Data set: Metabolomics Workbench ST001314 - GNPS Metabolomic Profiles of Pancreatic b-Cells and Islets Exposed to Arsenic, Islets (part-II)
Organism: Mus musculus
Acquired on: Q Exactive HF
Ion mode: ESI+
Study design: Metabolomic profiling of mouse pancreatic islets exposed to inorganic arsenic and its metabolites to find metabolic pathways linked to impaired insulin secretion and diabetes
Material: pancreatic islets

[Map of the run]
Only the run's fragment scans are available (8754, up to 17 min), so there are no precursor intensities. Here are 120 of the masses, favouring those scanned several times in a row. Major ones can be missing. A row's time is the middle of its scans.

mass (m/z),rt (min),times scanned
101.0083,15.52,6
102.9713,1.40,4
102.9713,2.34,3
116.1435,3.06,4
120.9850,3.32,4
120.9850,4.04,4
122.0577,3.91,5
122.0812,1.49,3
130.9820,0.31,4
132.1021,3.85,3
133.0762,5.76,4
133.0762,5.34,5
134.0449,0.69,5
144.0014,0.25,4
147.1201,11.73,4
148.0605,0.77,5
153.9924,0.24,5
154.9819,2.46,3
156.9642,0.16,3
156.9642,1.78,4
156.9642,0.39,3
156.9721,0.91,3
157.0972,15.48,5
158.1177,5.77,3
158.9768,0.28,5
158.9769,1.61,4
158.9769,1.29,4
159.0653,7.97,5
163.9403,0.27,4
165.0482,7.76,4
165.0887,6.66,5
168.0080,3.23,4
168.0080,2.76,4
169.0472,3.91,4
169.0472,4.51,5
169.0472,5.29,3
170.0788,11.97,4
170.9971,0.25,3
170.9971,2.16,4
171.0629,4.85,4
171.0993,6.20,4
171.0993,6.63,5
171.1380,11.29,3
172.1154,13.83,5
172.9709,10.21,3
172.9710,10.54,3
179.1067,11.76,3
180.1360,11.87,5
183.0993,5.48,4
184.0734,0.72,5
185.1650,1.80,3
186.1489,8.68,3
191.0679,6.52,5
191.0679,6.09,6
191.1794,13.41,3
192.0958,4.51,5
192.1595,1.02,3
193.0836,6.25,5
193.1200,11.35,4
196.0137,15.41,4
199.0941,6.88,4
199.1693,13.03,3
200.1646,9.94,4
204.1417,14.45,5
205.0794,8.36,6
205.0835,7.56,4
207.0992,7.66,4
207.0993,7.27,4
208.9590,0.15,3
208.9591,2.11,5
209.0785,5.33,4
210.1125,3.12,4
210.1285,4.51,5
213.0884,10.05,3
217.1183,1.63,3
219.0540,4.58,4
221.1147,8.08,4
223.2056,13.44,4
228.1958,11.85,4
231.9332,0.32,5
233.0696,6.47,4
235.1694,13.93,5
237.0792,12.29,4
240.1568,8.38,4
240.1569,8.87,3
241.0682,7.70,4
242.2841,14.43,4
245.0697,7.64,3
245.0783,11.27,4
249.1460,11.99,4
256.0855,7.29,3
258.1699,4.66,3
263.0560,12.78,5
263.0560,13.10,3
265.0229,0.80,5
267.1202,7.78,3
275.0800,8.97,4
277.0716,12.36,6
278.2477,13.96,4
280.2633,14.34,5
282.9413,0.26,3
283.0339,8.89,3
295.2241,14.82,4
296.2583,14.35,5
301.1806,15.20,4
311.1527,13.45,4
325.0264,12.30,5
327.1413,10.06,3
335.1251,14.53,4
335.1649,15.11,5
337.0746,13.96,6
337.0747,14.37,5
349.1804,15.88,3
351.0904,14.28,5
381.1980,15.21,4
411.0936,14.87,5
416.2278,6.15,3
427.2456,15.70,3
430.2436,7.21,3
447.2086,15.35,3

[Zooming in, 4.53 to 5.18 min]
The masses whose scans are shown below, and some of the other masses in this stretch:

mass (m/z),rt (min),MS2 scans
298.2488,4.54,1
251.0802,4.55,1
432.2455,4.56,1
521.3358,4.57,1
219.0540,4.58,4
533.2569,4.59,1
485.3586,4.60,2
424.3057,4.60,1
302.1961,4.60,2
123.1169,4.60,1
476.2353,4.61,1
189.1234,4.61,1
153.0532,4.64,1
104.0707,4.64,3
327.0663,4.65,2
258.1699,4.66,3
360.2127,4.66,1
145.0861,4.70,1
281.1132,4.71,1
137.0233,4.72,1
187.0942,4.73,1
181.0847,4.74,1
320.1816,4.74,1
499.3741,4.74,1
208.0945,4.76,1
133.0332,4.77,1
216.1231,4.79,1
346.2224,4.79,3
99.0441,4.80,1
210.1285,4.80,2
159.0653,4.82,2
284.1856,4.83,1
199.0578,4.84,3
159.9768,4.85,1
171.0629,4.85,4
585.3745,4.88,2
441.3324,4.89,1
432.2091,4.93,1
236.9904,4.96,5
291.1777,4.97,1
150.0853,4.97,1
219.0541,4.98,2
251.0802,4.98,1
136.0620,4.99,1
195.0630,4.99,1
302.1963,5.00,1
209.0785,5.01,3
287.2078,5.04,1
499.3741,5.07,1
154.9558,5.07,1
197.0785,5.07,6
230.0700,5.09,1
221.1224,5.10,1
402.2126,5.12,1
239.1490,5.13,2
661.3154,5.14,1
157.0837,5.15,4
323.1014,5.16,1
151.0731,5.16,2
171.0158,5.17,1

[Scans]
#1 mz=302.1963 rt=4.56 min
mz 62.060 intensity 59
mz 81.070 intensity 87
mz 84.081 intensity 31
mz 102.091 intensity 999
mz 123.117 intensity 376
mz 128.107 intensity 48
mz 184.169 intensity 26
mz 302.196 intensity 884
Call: Ion formula C15H28NO5+; adduct and structure open.
Assigned peaks: 62.060: C2H8NO+ | 81.070: C6H9+ | 102.091: C5H12NO+ | 123.117: C9H15+ | 128.107: C7H14NO+ | 302.196: precursor

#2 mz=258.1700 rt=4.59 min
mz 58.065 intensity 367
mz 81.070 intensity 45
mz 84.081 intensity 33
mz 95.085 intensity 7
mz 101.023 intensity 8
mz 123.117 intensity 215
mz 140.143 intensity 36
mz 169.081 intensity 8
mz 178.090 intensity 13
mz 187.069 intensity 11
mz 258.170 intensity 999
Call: Likely formula C13H23NO4 ([M+H]+, ion C13H24NO4+).
Chance of each structure for C13H23NO4 [M+H]+: 4-oxo-4-(2,2,6,6-tetramethylpiperidin-4-yl)oxybutanoic acid, CC1(C)CC(OC(=O)CCC(=O)O)CC(C)(C)N1 (0.39) | COC(=O)CC(=O)OC1CC(C)(C)NC(C)(C)C1 (0.07) | something else (0.54)
Assigned peaks: 58.065: C3H8N+ | 81.070: C6H9+ | 84.081: C5H10N+ | 123.117: C9H15+ | 140.143: C9H18N+ | 258.170: precursor

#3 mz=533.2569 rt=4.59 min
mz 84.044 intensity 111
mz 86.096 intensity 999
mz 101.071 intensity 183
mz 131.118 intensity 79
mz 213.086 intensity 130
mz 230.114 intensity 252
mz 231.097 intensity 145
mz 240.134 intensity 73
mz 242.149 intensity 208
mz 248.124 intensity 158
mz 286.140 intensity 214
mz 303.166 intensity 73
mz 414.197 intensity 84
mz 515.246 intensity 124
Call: Likely formula C21H36N6O10 ([M+H]+, ion C21H37N6O10+). Likely class: Carboxylic acids and derivatives.
Chance of each structure for C21H36N6O10 [M+H]+: CC(C)CC(NC(=O)C(CC(=O)O)NC(=O)CN)C(=O)NC(CCC(N)=O)C(=O)NC(C(=O)O)C(C)O (in silico) (0.11) | something else (0.89)
Assigned peaks: 84.044: C4H6NO+ | 86.096: C5H12N+ | 101.071: C4H9N2O+ | 131.118: C6H15N2O+ | 213.086: C9H13N2O4+ | 230.114: C9H16N3O4+ | 231.097: C9H15N2O5+ | 240.134: C11H18N3O3+ | 242.149: C11H20N3O3+ | 248.124: C9H18N3O5+ | 286.140: C12H20N3O5+ | 303.166: C12H23N4O5+ | 414.197: C17H28N5O7+ | 515.246: C21H35N6O9+

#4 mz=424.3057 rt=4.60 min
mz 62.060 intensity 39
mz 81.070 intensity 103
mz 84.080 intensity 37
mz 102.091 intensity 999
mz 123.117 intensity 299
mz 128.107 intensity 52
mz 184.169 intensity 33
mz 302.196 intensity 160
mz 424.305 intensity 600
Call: Ion formula C24H42NO5+; adduct and structure open.
Assigned peaks: 81.070: C6H9+ | 102.091: C5H12NO+ | 123.117: C9H15+ | 128.107: C7H14NO+ | 302.196: C15H28NO5+ | 424.305: precursor

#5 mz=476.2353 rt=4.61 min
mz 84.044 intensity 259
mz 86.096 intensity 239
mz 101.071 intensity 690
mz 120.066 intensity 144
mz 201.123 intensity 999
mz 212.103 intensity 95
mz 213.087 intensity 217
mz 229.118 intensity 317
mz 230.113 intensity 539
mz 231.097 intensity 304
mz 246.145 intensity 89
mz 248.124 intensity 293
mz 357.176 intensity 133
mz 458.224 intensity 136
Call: Likely formula C19H33N5O9 ([M+H]+, ion C19H34N5O9+).
Assigned peaks: 84.044: C4H6NO+ | 86.096: C5H12N+ | 101.071: C4H9N2O+ | 120.066: C4H10NO3+ | 201.123: C9H17N2O3+ | 212.103: C9H14N3O3+ | 213.087: C9H13N2O4+ | 229.118: C10H17N2O4+ | 230.113: C9H16N3O4+ | 231.097: C9H15N2O5+ | 246.145: C10H20N3O4+ | 248.124: C9H18N3O5+ | 357.176: C15H25N4O6+ | 458.224: C19H32N5O8+

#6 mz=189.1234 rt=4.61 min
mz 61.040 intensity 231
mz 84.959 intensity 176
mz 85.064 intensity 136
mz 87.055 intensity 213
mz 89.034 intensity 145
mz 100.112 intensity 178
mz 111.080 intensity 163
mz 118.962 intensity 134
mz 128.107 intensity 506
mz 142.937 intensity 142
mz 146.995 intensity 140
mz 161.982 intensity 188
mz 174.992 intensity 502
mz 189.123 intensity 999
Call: Ion formula C8H17N2O3+; adduct and structure open.

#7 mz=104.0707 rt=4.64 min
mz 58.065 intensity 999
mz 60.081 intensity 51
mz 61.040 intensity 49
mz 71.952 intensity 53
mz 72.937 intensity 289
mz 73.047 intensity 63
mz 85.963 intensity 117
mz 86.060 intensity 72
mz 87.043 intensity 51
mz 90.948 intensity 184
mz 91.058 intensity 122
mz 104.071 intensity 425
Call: Likely formula C4H9NO2 ([M+H]+, ion C4H10NO2+). Likely class: Carboxylic acids and derivatives.
Chance of each structure for C4H9NO2 [M+H]+: 2-aminobutyric acid, CCC(N)C(=O)O (0.34) | Dimethylglycine, CN(C)CC(=O)O (0.06) | 2-hydroxy-N,N-dimethylacetamide, CN(C)C(=O)CO (0.04) | something else (0.56)
Assigned peaks: 58.065: C3H8N+ | 60.081: C3H10N+ | 86.060: C4H8NO+ | 87.043: C4H7O2+ | 104.071: precursor

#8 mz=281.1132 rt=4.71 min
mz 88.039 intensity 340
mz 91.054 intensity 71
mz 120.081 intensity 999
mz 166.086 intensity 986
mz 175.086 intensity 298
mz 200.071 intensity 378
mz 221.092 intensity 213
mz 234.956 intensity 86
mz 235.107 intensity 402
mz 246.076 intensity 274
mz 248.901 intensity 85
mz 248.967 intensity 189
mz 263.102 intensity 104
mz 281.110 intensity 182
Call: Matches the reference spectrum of Asp-Phe. Formula C13H16N2O5, ion [M+H]+, structure NC(CC(=O)O)C(O)=NC(Cc1ccccc1)C(=O)O. Regioisomers cannot be ruled out by MS2. Class: Organic acids and derivatives > Carboxylic acids and derivatives.
Assigned peaks: 88.039: C3H6NO2+ | 91.054: C7H7+ benzyl/tropylium | 120.081: C8H10N+ phenylalanine immonium | 166.086: C9H12NO2+ | 175.086: C10H11N2O+ | 200.071: C12H10NO2+ | 221.092: C11H13N2O3+ (piece *C(N)C(O)=NC(Cc1ccccc1)C(=O)O) | 235.107: C12H15N2O3+ | 246.076: C13H12NO4+ | 263.102: C13H15N2O4+ | 281.110: precursor

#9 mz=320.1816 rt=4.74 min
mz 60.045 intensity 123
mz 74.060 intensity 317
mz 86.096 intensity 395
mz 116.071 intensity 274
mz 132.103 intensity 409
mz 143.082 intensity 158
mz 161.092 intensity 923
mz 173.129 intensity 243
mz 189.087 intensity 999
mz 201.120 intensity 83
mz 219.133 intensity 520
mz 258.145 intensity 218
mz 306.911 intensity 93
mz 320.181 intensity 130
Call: Likely formula C13H25N3O6 ([M+H]+, ion C13H26N3O6+).
Assigned peaks: 60.045: C2H6NO+ | 74.060: C3H8NO+ | 86.096: C5H12N+ | 116.071: C5H10NO2+ | 132.103: C6H14NO2+ | 143.082: C6H11N2O2+ | 161.092: C6H13N2O3+ | 173.129: C8H17N2O2+ | 189.087: C7H13N2O4+ | 219.133: C9H19N2O4+ | 258.145: C11H20N3O4+ | 320.181: precursor

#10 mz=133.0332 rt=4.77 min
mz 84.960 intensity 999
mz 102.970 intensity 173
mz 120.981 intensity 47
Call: Reads as inorganic or metal-containing ion.

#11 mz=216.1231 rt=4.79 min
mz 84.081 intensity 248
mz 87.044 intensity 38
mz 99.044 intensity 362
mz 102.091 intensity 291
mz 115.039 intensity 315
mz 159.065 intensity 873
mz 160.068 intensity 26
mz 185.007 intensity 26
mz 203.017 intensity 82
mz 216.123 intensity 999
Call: Ion formula C10H18NO4+; adduct and structure open.
Assigned peaks: 84.081: C5H10N+ | 87.044: C4H7O2+ | 99.044: C5H7O2+ | 102.091: C5H12NO+ | 115.039: C5H7O3+ | 159.065: C7H11O4+ | 216.123: precursor

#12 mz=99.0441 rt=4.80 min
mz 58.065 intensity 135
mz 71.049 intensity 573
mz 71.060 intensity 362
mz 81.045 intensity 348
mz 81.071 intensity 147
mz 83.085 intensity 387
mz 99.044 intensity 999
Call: Likely formula C5H6O2 ([M+H]+, ion C5H7O2+).

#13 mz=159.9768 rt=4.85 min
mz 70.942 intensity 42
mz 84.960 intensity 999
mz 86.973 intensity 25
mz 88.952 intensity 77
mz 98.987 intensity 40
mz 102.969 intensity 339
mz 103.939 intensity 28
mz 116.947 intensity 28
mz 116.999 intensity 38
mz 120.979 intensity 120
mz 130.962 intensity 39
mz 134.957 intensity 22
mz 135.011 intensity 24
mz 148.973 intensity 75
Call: Reads as inorganic or metal-containing ion.

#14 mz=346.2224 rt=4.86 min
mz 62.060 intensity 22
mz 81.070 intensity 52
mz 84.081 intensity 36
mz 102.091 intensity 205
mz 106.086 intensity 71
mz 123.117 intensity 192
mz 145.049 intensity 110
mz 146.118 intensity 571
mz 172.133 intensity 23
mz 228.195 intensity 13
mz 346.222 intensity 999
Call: Ion formula C17H32NO6+; adduct and structure open.
Assigned peaks: 81.070: C6H9+ | 84.081: C5H10N+ | 102.091: C5H12NO+ | 106.086: C4H12NO2+ | 123.117: C9H15+ | 145.049: C6H9O4+ | 146.118: C7H16NO2+ | 172.133: C9H18NO2+ | 346.222: precursor

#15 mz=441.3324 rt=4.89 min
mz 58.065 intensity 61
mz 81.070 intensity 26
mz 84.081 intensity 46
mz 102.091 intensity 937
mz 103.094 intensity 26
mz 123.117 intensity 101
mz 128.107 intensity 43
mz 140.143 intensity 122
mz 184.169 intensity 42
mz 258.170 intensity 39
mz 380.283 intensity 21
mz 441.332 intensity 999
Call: Ion formula C24H45N2O5+; adduct and structure open. Likely class: Piperidines.
Assigned peaks: 58.065: C3H8N+ | 84.081: C5H10N+ | 102.091: C5H12NO+ | 123.117: C9H15+ | 128.107: C7H14NO+ | 140.143: C9H18N+ | 184.169: C11H22NO+ | 258.170: C13H24NO4+ | 441.332: precursor

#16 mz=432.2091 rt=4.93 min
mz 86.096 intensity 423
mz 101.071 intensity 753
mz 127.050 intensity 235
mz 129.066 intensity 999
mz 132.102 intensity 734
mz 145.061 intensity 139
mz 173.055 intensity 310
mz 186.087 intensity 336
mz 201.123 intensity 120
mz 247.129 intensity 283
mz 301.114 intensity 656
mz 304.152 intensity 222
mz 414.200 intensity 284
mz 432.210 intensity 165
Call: Likely formula C17H29N5O8 ([M+H]+, ion C17H30N5O8+).
Assigned peaks: 86.096: C5H12N+ | 101.071: C4H9N2O+ | 127.050: C5H7N2O2+ | 129.066: C5H9N2O2+ | 132.102: C6H14NO2+ | 145.061: C5H9N2O3+ | 173.055: C6H9N2O4+ | 186.087: C7H12N3O3+ | 201.123: C9H17N2O3+ | 247.129: C10H19N2O5+ | 301.114: C11H17N4O6+ | 432.210: precursor

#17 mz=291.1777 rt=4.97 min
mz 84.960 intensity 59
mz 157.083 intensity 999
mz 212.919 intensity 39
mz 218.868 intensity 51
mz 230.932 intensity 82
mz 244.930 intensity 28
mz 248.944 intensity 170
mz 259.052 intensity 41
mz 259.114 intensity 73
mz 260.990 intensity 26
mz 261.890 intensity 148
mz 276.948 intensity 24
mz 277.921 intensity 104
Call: Ion formula C12H28NaO6+; adduct and structure open.
Assigned peaks: 157.083: C6H14NaO3+

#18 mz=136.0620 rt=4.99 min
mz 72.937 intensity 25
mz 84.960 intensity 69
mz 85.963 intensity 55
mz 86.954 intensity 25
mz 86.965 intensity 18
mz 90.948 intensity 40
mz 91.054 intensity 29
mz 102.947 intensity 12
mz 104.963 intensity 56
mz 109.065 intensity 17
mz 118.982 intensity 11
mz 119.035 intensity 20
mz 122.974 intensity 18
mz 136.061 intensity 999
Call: Reads as inorganic or metal-containing ion.

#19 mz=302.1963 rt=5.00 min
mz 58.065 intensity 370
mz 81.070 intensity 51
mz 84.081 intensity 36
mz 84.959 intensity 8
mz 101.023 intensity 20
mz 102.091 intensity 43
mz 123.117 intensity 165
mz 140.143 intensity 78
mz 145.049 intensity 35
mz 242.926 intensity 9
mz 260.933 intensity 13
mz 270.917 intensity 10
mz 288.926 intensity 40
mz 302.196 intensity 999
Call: Likely formula C15H27NO5 ([M+H]+, ion C15H28NO5+).
Chance of each structure for C15H27NO5 [M+H]+: CC1(C)CC(OC(=O)CCC(=O)OCCO)CC(C)(C)N1 (0.45) | CC1(C)CC(OCCOC(=O)CCC(=O)O)CC(C)(C)N1 (in silico) (0.03) | something else (0.52)
Assigned peaks: 58.065: C3H8N+ | 81.070: C6H9+ | 84.081: C5H10N+ | 101.023: C4H5O3+ | 102.091: C5H12NO+ | 123.117: C9H15+ | 140.143: C9H18N+ | 145.049: C6H9O4+ | 302.196: precursor

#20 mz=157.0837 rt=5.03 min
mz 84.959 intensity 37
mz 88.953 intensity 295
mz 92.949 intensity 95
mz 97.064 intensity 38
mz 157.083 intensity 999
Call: Reads as inorganic or metal-containing ion. This scan alone may not settle the call.

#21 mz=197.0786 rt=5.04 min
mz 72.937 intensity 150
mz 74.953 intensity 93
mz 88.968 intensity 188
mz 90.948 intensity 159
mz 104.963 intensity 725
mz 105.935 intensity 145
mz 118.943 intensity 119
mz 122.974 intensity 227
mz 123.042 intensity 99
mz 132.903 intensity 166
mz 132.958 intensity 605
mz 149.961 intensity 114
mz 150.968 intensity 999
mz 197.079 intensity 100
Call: Reads as inorganic or metal-containing ion.

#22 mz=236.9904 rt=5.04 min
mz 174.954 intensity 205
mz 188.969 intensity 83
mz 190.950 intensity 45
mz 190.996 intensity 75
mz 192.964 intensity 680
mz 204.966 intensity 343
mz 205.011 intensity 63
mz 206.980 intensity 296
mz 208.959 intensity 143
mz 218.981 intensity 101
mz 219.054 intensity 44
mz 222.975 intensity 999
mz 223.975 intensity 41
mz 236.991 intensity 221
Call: Reads as inorganic or metal-containing ion.

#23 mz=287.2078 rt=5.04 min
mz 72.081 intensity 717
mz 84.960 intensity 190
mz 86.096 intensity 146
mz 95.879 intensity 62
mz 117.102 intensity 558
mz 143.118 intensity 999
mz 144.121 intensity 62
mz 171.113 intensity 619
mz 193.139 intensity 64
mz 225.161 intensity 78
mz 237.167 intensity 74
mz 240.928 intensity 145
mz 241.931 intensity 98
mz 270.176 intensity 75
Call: Likely formula C13H26N4O3 ([M+H]+, ion C13H27N4O3+). Likely class: Carboxylic acids and derivatives.
Chance of each structure for C13H26N4O3 [M+H]+: CC(C)CC(NC(=O)CN)C(=O)NC(C(N)=O)C(C)C (in silico) (0.05) | CCC(C)C(NC(=O)CN)C(=O)NC(C(N)=O)C(C)C (in silico) (0.05) | something else (0.90)
Assigned peaks: 72.081: C4H10N+ | 86.096: C5H12N+ | 117.102: C5H13N2O+ | 143.118: C7H15N2O+ | 171.113: C8H15N2O2+

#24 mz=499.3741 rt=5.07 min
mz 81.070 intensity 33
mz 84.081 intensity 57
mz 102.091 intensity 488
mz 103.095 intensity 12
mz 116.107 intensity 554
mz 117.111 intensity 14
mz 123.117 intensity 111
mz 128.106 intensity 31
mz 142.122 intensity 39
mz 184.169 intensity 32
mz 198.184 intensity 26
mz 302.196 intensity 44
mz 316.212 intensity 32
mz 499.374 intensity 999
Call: Likely formula C27H50N2O6 ([M+H]+, ion C27H51N2O6+).
Assigned peaks: 81.070: C6H9+ | 84.081: C5H10N+ | 102.091: C5H12NO+ | 116.107: C6H14NO+ | 123.117: C9H15+ | 128.106: C7H14NO+ | 142.122: C8H16NO+ | 184.169: C11H22NO+ | 302.196: C15H28NO5+ | 316.212: C16H30NO5+ | 499.374: precursor

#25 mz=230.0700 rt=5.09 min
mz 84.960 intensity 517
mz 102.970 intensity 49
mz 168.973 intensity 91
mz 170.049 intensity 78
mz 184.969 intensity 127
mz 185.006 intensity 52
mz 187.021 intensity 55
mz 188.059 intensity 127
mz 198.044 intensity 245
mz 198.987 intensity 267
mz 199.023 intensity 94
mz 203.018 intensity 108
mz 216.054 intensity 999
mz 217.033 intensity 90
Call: Losses from the precursor: CH4O to 198.044, C2H2O to 188.059.

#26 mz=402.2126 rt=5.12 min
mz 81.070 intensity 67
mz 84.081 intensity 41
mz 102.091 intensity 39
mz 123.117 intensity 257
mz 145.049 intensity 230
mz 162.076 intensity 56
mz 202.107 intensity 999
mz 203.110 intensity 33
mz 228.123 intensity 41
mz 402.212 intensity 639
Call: Ion formula C19H32NO8+; adduct and structure open. Likely class: Carboxylic acids and derivatives.
Assigned peaks: 81.070: C6H9+ | 84.081: C5H10N+ | 123.117: C9H15+ | 145.049: C6H9O4+ | 162.076: C6H12NO4+ | 202.107: C9H16NO4+ | 228.123: C11H18NO4+ | 402.212: precursor

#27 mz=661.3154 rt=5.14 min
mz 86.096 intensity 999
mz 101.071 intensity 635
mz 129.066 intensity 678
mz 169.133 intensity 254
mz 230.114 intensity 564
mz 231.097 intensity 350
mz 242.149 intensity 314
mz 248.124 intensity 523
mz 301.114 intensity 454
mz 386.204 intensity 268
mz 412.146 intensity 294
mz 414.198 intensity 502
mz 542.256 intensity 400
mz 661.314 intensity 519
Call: Likely formula C26H44N8O12 ([M+H]+, ion C26H45N8O12+).
Assigned peaks: 86.096: C5H12N+ | 101.071: C4H9N2O+ | 129.066: C5H9N2O2+ | 169.133: C9H17N2O+ | 231.097: C9H15N2O5+ | 242.149: C11H20N3O3+ | 248.124: C9H18N3O5+ | 386.204: C16H28N5O6+ | 414.198: C17H28N5O7+ | 542.256: C22H36N7O9+ | 661.314: precursor

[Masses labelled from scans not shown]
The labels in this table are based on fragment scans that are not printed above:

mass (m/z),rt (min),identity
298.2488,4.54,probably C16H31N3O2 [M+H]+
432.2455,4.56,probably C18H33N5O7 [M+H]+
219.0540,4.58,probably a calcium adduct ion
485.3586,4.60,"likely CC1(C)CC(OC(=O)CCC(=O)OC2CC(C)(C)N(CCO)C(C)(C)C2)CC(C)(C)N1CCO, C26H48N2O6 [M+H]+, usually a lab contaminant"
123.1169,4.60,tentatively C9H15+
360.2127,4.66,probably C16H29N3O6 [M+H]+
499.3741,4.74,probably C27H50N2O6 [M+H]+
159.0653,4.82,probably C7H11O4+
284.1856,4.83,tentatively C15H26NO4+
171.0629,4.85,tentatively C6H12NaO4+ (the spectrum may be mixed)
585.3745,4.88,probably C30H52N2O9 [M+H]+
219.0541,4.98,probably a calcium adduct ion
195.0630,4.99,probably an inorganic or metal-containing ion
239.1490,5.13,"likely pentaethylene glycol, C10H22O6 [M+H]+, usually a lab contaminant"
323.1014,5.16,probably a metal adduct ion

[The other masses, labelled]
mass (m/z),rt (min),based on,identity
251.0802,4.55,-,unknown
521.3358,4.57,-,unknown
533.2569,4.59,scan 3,probably C21H36N6O10 [M+H]+
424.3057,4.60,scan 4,C24H42NO5+
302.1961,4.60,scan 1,C15H28NO5+
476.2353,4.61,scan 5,probably C19H33N5O9 [M+H]+
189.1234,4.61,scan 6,probably C8H17N2O3+
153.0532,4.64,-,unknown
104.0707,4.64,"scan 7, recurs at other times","probably C4H9NO2 [M+H]+ (perhaps background, or a peak's tail)"
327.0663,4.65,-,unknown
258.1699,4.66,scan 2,probably C13H23NO4 [M+H]+
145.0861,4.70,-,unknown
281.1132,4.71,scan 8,"putatively Asp-Phe, C13H16N2O5 [M+H]+"
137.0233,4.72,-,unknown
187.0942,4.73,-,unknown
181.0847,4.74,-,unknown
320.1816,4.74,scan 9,probably C13H25N3O6 [M+H]+
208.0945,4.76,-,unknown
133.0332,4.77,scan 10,probably an inorganic or metal-containing ion
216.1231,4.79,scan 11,C10H18NO4+
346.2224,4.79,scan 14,C17H32NO6+
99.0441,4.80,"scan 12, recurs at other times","probably C5H6O2 [M+H]+ (perhaps background, or a peak's tail)"
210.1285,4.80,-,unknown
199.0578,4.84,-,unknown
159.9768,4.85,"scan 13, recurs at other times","probably an inorganic or metal-containing ion (perhaps background, or a peak's tail)"
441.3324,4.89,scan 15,C24H45N2O5+
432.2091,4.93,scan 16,probably C17H29N5O8 [M+H]+
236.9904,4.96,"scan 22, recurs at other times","probably an inorganic or metal-containing ion (perhaps background, or a peak's tail)"
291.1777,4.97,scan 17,C12H28NaO6+
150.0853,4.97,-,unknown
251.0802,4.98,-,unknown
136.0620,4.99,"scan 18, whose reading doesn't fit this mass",unknown
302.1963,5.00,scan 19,probably C15H27NO5 [M+H]+
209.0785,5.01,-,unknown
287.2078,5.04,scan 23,probably C13H26N4O3 [M+H]+
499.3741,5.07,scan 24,probably C27H50N2O6 [M+H]+
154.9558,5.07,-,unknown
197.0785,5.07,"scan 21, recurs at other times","probably an inorganic or metal-containing ion (perhaps background, or a peak's tail)"
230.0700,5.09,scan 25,unknown
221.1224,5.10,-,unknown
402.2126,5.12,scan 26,C19H32NO8+
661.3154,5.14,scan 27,probably C26H44N8O12 [M+H]+
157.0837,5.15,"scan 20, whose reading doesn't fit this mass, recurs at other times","unknown (perhaps background, or a peak's tail)"
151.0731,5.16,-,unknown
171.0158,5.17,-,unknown